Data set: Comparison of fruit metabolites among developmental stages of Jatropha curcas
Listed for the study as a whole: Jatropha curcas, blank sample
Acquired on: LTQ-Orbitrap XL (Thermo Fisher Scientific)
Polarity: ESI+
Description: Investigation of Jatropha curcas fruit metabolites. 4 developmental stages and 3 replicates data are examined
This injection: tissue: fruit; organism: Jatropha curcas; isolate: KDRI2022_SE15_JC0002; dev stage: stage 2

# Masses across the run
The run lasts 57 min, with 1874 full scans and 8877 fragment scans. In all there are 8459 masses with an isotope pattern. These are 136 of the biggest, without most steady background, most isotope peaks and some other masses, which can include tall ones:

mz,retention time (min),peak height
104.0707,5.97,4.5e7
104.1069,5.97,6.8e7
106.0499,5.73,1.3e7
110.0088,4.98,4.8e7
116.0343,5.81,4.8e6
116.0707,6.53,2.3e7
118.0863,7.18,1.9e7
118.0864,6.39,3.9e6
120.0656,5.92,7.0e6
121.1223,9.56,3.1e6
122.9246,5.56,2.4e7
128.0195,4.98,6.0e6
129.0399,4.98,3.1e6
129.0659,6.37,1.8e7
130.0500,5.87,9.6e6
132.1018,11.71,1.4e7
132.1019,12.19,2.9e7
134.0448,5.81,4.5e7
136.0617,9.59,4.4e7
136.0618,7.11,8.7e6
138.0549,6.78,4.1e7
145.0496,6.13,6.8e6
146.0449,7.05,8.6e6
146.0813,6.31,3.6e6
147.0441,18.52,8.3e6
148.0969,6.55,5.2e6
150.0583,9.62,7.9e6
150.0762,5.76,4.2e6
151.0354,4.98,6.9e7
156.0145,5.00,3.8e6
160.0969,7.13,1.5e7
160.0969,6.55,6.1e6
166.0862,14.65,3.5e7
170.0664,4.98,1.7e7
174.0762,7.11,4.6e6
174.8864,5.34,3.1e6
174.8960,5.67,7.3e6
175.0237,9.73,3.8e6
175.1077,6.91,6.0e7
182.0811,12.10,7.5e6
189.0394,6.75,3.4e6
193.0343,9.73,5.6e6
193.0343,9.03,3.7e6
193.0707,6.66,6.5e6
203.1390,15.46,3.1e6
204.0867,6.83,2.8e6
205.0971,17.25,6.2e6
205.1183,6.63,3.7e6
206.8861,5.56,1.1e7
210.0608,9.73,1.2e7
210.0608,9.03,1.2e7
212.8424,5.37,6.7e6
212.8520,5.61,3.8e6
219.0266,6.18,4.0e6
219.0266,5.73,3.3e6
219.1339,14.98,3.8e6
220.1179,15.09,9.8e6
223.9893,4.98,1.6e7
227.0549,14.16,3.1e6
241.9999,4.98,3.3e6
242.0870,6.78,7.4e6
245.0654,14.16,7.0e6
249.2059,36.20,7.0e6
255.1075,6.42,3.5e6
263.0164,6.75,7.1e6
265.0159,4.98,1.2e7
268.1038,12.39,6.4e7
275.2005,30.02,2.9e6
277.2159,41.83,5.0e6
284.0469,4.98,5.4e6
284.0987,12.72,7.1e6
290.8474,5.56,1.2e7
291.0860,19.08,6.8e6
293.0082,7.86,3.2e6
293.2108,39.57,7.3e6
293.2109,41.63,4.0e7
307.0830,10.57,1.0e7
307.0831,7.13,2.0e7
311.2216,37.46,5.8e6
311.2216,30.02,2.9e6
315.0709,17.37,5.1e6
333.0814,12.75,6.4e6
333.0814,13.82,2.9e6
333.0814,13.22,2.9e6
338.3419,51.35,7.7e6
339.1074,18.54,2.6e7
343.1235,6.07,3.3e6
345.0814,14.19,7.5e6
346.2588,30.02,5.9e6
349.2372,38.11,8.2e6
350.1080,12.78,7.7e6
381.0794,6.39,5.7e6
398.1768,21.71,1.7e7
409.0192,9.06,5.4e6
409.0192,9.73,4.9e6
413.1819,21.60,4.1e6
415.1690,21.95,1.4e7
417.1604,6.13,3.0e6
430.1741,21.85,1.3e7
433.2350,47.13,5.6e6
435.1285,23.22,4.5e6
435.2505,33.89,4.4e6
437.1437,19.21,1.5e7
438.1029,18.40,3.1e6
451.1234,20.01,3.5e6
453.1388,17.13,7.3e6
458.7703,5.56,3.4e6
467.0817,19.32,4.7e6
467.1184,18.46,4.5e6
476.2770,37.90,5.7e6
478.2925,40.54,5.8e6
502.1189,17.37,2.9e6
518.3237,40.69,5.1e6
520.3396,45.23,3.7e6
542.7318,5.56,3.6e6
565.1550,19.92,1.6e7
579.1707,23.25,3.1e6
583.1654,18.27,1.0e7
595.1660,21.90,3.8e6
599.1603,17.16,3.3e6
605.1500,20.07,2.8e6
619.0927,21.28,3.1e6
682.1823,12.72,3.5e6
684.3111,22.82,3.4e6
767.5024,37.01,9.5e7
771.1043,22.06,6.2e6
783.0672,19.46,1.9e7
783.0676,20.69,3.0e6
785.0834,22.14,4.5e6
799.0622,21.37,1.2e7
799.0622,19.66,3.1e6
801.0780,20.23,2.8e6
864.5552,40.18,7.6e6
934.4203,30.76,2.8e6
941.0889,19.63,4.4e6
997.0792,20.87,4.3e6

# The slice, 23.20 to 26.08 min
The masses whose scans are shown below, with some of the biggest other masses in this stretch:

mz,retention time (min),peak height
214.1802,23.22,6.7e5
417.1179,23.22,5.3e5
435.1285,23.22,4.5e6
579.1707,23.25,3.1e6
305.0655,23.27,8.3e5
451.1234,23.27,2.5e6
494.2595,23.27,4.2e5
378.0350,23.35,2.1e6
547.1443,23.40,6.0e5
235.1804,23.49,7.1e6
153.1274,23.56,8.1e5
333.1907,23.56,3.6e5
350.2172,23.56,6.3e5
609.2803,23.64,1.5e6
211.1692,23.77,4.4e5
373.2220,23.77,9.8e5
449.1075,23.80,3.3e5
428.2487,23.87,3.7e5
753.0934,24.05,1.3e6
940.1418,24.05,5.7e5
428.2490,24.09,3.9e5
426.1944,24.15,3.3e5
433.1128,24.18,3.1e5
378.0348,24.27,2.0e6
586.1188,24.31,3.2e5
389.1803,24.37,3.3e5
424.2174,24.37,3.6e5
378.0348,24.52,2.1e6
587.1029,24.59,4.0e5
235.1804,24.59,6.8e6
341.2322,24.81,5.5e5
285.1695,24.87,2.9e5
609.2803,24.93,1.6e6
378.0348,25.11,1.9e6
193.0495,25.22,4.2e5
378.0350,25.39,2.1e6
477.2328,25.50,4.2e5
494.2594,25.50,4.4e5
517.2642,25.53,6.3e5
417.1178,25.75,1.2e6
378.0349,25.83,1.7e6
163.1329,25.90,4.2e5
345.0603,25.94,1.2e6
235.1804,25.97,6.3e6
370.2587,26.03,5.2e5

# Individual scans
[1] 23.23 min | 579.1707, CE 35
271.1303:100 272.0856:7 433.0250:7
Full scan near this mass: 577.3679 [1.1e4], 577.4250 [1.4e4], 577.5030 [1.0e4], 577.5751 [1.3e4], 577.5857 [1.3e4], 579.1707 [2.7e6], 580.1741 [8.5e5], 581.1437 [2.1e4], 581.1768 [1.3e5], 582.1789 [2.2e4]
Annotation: Ion formula probably C27H31O14+. This scan alone may not settle the call. Confidence 0.88.
Candidates, with the chance of each: Rhoifolin, CC1OC(OC2C(Oc3cc(O)c4c(=O)cc(-c5ccc(O)cc5)oc4c3)OC(CO)C(O)C2O)C(O)C(O)C1O as [M+H]+ (0.21); pelargonidin-3-O-rutinoside, CC1OC(OCC2OC(Oc3cc4c(O)cc(O)cc4[o+]c3-c3ccc(O)cc3)C(O)C(O)C2O)C(O)C(O)C1O as [M]+ (0.04); something else (0.75)
Peak assignments: 271.1303 C17H19O3+

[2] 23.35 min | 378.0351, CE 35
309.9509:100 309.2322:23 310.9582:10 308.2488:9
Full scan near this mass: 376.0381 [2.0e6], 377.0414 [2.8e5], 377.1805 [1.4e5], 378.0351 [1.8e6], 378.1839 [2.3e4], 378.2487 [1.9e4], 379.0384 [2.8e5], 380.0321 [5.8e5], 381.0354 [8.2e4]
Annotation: Likely inorganic or metal-containing ion. This scan alone may not settle the call. Confidence 0.78.

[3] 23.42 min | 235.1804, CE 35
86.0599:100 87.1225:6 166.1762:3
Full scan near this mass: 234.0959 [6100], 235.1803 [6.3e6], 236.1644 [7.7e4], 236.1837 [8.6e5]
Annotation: Ion formula probably C14H23N2O+. Confidence 0.53.
Peak assignments: 86.0599 C4H8NO+

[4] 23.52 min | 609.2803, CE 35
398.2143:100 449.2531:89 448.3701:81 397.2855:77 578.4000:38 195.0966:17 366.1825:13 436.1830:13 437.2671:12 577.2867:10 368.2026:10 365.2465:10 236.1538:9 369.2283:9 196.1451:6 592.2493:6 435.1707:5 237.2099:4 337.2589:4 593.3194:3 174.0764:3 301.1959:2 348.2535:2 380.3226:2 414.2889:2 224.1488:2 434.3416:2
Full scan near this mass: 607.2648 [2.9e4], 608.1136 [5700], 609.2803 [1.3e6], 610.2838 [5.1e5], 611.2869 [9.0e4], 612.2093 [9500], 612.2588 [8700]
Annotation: [M+H]+ of C33H40N2O9; best candidate, uncertain: Reserpine, COC(=O)C1C2CC3c4[nH]c5cc(OC)ccc5c4CCN3CC2CC(OC(=O)c2cc(OC)c(OC)c(OC)c2)C1OC. This scan alone may not settle the call. Confidence 0.58.
Candidates for C33H40N2O9 [M+H]+, with the chance of each: Reserpine, COC(=O)C1C2CC3c4[nH]c5cc(OC)ccc5c4CCN3CC2CC(OC(=O)c2cc(OC)c(OC)c(OC)c2)C1OC (0.58); Methoserpidine, COC(=O)C1C2CC3c4[nH]c5ccc(OC)cc5c4CCN3CC2CC(OC(=O)c2cc(OC)c(OC)c(OC)c2)C1OC (0.06); something else (0.36)
Peak assignments: 592.2493 C33H38NO9+ (loss of NH3); 369.2283 C20H33O6+; 368.2026 C26H26NO+; 195.0966 C6H15N2O5+

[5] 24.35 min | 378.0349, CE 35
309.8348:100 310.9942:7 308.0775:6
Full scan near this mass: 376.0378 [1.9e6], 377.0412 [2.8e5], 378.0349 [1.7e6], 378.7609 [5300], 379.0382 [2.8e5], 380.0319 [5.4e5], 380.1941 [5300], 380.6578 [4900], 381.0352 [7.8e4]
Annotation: Likely inorganic or metal-containing ion. This scan alone may not settle the call. Confidence 0.78.

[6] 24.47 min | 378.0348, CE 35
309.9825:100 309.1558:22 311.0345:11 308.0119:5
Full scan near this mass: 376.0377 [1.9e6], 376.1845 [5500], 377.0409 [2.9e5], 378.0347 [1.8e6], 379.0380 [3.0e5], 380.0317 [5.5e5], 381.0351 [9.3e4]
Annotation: Likely inorganic or metal-containing ion. This scan alone may not settle the call. Confidence 0.78.

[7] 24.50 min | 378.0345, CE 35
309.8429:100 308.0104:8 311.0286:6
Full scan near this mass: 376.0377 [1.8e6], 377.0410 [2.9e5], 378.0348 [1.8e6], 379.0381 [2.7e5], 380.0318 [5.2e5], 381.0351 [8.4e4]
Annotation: Likely inorganic or metal-containing ion. This scan alone may not settle the call. Confidence 0.78.

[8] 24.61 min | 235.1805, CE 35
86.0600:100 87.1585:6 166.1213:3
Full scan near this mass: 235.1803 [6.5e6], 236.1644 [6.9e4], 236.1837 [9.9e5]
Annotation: Ion formula probably C14H23N2O+. Confidence 0.54.
Peak assignments: 86.0600 C4H8NO+

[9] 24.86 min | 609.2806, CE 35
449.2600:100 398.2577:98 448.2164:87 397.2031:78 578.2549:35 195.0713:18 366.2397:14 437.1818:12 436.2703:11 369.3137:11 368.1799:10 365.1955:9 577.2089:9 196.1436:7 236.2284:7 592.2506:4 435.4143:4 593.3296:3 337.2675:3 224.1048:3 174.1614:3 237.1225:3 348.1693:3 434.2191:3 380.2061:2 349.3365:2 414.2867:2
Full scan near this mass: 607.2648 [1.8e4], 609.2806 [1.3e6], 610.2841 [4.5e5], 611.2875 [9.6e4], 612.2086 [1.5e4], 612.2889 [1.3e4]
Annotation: [M+H]+ of C33H40N2O9; best candidate, uncertain: Reserpine, COC(=O)C1C2CC3c4[nH]c5cc(OC)ccc5c4CCN3CC2CC(OC(=O)c2cc(OC)c(OC)c(OC)c2)C1OC. This scan alone may not settle the call. Confidence 0.52.
Candidates for C33H40N2O9 [M+H]+, with the chance of each: Reserpine, COC(=O)C1C2CC3c4[nH]c5cc(OC)ccc5c4CCN3CC2CC(OC(=O)c2cc(OC)c(OC)c(OC)c2)C1OC (0.52); Methoserpidine, COC(=O)C1C2CC3c4[nH]c5ccc(OC)cc5c4CCN3CC2CC(OC(=O)c2cc(OC)c(OC)c(OC)c2)C1OC (0.08); something else (0.40)
Peak assignments: 592.2506 C33H38NO9+ (loss of NH3); 449.2600 C31H33N2O+; 437.1818 C22H29O9+; 397.2031 C24H29O5+; 365.1955 C20H29O6+

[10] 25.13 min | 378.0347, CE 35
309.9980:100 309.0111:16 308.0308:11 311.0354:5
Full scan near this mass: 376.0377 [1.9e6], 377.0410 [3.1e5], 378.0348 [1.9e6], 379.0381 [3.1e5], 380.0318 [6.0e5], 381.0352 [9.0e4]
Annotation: Likely inorganic or metal-containing ion. This scan alone may not settle the call. Confidence 0.78.

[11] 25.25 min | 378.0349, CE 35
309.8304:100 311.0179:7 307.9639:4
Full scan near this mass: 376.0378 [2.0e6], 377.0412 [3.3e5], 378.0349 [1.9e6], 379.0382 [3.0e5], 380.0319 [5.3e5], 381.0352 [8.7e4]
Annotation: Likely inorganic or metal-containing ion. This scan alone may not settle the call. Confidence 0.78.

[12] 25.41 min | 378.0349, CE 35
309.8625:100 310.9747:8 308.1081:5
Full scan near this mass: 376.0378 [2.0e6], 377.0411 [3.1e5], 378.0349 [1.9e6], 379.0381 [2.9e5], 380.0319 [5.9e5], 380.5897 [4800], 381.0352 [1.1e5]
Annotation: Likely inorganic or metal-containing ion. This scan alone may not settle the call. Confidence 0.78.

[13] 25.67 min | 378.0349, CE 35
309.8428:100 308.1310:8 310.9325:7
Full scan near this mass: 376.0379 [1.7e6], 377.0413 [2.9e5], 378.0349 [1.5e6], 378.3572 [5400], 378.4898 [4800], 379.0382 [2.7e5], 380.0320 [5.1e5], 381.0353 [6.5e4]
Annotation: Likely inorganic or metal-containing ion. This scan alone may not settle the call. Confidence 0.78.

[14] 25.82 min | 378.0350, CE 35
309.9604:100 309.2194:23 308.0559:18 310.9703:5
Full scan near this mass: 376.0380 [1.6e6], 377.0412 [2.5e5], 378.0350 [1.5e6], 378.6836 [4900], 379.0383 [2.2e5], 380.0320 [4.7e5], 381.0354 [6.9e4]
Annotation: Likely inorganic or metal-containing ion. This scan alone may not settle the call. Confidence 0.78.

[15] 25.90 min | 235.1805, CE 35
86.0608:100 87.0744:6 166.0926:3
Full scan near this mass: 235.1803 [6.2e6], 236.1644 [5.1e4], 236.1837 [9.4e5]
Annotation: Ion formula probably C14H23N2O+. This scan alone may not settle the call. Confidence 0.70.
Peak assignments: 86.0608 C4H8NO+

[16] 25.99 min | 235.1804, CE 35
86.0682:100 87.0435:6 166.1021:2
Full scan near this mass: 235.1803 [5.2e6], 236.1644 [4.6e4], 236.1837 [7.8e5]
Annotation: Ion formula probably C14H23N2O+. This scan alone may not settle the call. Some main peaks are unassigned, so the spectrum may be mixed.

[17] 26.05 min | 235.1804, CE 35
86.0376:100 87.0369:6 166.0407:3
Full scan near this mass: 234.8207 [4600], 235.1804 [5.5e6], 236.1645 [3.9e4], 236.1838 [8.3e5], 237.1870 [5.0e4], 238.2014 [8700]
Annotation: Ion formula probably C14H23N2O+. This scan alone may not settle the call. Some main peaks are unassigned, so the spectrum may be mixed.

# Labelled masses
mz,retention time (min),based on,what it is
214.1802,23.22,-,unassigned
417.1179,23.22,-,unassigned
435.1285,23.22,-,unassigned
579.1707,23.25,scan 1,tentatively C27H31O14+
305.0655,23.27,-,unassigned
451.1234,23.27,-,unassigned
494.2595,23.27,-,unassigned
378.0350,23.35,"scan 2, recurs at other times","probably an inorganic or metal-containing ion (perhaps background, or a peak's tail)"
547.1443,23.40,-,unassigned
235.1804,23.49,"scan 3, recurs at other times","tentatively C14H23N2O+ (perhaps background, or a peak's tail)"
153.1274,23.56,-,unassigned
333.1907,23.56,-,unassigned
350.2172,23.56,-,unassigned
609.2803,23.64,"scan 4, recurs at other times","tentatively Reserpine, C33H40N2O9 [M+H]+, often an added standard (perhaps background, or a peak's tail)"
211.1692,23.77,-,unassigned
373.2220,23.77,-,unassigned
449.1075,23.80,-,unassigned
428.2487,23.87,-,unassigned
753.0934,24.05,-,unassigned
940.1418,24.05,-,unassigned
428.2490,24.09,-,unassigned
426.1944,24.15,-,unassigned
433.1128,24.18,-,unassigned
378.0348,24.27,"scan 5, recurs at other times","probably an inorganic or metal-containing ion (perhaps background, or a peak's tail)"
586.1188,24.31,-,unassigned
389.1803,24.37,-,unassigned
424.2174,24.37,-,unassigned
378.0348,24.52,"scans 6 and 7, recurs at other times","probably an inorganic or metal-containing ion (perhaps background, or a peak's tail)"
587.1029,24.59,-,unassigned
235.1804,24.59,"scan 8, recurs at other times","tentatively C14H23N2O+ (perhaps background, or a peak's tail)"
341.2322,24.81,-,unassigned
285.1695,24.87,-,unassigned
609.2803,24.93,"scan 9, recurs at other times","tentatively Reserpine, C33H40N2O9 [M+H]+, often an added standard (perhaps background, or a peak's tail)"
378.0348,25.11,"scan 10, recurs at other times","probably an inorganic or metal-containing ion (perhaps background, or a peak's tail)"
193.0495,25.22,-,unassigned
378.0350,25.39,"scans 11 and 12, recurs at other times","probably an inorganic or metal-containing ion (perhaps background, or a peak's tail)"
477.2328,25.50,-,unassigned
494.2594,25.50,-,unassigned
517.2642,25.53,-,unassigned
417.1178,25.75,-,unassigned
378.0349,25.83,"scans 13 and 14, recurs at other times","probably an inorganic or metal-containing ion (perhaps background, or a peak's tail)"
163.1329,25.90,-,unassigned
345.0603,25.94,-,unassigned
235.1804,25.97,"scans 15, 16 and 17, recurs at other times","tentatively C14H23N2O+ (perhaps background, or a peak's tail)"
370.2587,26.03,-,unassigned